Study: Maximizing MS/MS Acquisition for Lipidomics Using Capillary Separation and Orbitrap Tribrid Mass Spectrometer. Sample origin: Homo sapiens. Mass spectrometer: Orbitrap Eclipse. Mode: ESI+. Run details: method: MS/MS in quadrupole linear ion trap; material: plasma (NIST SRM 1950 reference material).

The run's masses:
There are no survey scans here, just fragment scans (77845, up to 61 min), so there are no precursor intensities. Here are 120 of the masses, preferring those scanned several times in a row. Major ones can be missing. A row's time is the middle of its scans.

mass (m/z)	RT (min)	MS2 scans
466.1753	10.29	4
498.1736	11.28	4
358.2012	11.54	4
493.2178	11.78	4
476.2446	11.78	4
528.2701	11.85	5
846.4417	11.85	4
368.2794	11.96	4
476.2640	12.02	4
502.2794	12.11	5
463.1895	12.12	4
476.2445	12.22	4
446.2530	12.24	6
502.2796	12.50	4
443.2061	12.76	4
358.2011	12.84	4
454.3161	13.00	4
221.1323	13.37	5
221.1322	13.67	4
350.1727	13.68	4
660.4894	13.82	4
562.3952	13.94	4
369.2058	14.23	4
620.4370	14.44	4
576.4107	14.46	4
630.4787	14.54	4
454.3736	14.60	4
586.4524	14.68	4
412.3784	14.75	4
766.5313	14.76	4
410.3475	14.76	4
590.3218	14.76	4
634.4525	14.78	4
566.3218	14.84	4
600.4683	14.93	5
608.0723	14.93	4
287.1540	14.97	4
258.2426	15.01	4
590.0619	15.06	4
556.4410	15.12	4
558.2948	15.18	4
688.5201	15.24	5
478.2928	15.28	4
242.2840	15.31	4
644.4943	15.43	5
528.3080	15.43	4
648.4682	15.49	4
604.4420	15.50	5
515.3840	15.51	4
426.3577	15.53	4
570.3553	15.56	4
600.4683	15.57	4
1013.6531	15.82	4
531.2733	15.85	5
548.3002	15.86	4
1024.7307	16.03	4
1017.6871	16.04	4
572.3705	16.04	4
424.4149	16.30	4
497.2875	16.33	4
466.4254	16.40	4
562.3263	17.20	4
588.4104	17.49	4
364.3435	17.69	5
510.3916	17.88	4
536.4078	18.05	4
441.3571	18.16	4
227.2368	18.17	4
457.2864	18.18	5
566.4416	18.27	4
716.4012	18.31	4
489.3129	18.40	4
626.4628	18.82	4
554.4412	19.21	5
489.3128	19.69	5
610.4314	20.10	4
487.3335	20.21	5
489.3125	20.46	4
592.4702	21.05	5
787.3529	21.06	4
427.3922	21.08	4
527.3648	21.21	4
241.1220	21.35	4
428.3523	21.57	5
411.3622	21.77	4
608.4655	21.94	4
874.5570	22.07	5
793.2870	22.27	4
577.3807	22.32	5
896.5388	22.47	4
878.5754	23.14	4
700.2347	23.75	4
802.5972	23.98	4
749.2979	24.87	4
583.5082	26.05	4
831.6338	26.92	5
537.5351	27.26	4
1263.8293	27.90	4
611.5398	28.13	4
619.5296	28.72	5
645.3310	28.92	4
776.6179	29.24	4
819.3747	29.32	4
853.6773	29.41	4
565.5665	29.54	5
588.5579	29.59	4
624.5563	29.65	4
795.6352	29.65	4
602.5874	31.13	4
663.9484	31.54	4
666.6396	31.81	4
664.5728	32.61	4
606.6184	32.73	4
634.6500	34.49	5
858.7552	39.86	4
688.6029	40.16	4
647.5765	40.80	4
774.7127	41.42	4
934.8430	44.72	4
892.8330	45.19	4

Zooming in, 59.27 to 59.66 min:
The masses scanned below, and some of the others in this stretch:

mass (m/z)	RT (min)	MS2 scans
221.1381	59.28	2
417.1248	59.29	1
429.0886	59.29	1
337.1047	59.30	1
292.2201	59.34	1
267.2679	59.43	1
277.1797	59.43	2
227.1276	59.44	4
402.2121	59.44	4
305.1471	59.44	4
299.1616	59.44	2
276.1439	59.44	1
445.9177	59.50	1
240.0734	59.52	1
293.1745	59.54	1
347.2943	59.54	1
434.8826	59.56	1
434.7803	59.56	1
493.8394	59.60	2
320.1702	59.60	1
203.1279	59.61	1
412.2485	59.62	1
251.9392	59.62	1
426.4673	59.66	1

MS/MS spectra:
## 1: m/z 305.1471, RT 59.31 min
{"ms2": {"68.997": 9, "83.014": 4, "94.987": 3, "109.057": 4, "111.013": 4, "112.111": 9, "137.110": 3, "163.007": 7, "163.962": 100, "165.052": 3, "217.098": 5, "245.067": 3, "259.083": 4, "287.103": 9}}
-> Tentative composition C14H22N2NaO4+. This ion alone may not settle the call. Some main peaks are unassigned, so the spectrum may be mixed.

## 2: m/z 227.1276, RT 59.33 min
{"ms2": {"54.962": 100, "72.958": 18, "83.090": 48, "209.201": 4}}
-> Composition C12H19O4+; not identified further. This scan alone may not settle the call. Some main peaks are unassigned, so the spectrum may be mixed.

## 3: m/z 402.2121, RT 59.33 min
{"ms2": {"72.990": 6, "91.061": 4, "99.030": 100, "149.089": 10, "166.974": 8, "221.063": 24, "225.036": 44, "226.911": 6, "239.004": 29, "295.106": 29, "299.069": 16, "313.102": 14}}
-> Likely siloxane background ion. This scan alone may not settle the call.

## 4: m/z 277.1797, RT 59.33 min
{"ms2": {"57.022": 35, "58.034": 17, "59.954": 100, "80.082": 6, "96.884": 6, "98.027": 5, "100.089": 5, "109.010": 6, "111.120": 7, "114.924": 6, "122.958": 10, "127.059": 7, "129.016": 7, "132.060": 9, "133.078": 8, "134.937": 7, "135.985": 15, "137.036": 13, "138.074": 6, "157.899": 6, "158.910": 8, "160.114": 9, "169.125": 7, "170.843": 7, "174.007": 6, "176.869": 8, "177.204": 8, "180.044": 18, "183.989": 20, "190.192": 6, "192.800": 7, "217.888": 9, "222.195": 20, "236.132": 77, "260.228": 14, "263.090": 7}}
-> Tentative composition C17H25O3+. This scan alone may not settle the call. Some main peaks are unassigned, so the spectrum may be mixed.

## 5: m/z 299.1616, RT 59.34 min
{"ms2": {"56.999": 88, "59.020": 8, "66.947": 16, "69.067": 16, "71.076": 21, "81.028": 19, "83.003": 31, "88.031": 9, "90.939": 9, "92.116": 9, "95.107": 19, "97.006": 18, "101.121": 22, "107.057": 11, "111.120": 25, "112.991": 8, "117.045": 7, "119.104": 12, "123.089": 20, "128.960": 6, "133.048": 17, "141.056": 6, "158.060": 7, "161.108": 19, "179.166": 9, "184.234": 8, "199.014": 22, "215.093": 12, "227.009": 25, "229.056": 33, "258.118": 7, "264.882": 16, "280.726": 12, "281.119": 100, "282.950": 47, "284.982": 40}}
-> Tentative composition C17H24NaO3+. This ion alone may not settle the call.

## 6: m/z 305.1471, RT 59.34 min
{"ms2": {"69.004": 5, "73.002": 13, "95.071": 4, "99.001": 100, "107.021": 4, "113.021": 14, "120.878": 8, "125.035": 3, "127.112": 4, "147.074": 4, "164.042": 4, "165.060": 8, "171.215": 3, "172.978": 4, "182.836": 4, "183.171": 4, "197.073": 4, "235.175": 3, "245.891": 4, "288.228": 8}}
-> Tentative composition C14H22N2NaO4+. This ion alone may not settle the call. Some main peaks are unassigned, so the spectrum may be mixed.

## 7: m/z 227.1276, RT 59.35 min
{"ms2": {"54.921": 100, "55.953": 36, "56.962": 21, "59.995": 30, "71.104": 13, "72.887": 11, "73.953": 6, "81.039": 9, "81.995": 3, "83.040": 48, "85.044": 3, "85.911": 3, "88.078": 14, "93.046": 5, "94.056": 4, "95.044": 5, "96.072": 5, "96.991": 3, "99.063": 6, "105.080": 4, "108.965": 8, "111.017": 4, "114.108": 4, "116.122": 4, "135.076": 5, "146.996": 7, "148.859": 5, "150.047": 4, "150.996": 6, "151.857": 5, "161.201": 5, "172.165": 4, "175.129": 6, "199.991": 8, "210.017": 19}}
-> Composition C12H19O4+; not identified further. This scan alone may not settle the call. Some main peaks are unassigned, so the spectrum may be mixed.

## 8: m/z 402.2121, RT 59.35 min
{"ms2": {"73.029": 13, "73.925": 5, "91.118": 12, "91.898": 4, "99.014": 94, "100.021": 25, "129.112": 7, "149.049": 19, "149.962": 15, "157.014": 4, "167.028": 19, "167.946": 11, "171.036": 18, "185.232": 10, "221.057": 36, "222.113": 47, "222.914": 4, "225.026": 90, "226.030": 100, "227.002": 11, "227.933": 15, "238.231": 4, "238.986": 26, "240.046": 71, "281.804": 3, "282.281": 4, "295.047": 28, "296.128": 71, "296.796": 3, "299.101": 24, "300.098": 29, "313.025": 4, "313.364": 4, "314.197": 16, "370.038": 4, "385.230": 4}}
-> Likely siloxane background ion. This scan alone may not settle the call.

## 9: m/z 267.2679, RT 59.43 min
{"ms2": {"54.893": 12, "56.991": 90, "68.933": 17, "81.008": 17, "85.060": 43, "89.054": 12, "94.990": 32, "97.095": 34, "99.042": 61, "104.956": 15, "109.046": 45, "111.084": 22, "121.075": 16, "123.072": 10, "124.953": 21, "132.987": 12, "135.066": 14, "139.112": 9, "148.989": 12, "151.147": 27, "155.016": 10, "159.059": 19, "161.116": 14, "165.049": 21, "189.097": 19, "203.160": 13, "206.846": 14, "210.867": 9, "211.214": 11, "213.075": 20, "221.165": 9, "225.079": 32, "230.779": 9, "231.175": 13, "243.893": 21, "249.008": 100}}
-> No formula scored well. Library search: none.

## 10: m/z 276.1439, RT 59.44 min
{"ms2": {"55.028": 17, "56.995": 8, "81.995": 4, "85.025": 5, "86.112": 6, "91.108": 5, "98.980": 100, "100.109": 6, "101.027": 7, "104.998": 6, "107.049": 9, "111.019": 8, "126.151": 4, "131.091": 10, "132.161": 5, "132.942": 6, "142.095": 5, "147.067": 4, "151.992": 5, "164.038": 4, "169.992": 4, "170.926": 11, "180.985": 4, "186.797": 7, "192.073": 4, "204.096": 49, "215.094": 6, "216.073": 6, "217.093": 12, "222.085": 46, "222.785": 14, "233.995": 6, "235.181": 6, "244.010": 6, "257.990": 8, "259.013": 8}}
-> No formula scored well. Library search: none.

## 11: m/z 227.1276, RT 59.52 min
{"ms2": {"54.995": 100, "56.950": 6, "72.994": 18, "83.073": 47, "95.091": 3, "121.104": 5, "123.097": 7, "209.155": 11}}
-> Composition C12H19O4+; not identified further. This scan alone may not settle the call. Some main peaks are unassigned, so the spectrum may be mixed.

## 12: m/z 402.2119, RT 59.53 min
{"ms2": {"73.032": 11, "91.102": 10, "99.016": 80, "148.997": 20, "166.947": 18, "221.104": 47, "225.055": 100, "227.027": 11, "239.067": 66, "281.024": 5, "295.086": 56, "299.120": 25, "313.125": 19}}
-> Likely siloxane background ion. This scan alone may not settle the call.

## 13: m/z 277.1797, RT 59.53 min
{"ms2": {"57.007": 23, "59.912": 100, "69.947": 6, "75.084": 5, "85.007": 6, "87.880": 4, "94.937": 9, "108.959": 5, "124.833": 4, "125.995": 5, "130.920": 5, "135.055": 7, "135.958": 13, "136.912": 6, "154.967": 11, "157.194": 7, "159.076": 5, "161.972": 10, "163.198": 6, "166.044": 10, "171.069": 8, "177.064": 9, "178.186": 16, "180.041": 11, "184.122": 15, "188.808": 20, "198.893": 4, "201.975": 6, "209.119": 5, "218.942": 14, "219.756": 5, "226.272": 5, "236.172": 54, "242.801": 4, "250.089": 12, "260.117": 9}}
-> Tentative composition C17H25O3+. This scan alone may not settle the call. Some main peaks are unassigned, so the spectrum may be mixed.

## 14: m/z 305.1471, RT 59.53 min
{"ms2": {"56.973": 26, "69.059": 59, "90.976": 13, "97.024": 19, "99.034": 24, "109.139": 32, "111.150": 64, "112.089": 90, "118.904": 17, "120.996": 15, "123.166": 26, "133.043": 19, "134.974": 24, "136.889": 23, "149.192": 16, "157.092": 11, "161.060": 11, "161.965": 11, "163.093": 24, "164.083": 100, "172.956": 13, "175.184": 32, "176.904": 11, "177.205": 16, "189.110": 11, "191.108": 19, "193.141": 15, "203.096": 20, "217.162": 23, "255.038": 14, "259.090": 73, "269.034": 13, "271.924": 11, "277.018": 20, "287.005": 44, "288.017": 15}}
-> Tentative composition C14H22N2NaO4+. This ion alone may not settle the call. Some main peaks are unassigned, so the spectrum may be mixed.

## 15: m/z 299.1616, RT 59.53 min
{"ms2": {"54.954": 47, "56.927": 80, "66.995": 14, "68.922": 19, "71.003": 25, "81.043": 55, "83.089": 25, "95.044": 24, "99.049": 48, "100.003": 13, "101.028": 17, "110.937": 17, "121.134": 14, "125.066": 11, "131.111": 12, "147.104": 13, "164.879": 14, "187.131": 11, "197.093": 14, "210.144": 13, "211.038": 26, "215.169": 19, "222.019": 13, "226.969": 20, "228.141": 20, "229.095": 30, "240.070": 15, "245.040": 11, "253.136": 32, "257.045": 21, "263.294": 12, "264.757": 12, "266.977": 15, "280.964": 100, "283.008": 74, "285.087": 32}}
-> Tentative composition C17H24NaO3+. This ion alone may not settle the call.

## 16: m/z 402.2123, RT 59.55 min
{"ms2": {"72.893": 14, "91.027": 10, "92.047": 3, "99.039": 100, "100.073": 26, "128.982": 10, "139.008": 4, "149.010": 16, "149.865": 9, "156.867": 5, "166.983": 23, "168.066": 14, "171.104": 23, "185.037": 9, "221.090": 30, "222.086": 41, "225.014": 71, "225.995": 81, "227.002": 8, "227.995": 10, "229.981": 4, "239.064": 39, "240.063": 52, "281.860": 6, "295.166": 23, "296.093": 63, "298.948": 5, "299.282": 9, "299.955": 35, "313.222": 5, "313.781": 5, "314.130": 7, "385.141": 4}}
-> Tentative composition C19H32NO8+. Some main peaks are unassigned, so the spectrum may be mixed.

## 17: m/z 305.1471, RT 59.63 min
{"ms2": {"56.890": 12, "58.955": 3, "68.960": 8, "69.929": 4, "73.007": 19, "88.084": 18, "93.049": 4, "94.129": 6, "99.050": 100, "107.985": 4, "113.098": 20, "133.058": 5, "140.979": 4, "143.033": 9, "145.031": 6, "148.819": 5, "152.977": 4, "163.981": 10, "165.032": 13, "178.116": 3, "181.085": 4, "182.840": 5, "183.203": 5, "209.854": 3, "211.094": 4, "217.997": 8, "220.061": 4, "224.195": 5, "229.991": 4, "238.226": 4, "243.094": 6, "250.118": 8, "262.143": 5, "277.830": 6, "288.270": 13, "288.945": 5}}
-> Tentative composition C14H22N2NaO4+. This ion alone may not settle the call. Some main peaks are unassigned, so the spectrum may be mixed.

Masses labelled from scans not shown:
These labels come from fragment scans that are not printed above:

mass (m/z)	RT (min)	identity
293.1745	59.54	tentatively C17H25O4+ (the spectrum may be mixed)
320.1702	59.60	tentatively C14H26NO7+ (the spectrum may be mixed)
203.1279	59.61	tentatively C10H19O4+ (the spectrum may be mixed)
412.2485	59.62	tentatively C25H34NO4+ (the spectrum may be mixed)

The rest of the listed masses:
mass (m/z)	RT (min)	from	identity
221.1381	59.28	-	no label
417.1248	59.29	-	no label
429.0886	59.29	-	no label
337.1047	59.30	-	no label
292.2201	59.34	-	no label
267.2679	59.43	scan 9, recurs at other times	no label (perhaps background, or a peak's tail)
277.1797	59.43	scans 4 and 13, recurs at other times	tentatively C17H25O3+ (the spectrum may be mixed) (perhaps background, or a peak's tail)
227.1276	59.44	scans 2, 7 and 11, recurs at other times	probably C12H19O4+ (the spectrum may be mixed) (perhaps background, or a peak's tail)
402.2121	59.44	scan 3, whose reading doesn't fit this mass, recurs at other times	no label (perhaps background, or a peak's tail)
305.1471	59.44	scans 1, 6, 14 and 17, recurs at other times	tentatively C14H22N2NaO4+ (the spectrum may be mixed) (perhaps background, or a peak's tail)
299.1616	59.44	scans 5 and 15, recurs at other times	tentatively C17H24NaO3+ (perhaps background, or a peak's tail)
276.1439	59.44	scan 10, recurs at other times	no label (perhaps background, or a peak's tail)
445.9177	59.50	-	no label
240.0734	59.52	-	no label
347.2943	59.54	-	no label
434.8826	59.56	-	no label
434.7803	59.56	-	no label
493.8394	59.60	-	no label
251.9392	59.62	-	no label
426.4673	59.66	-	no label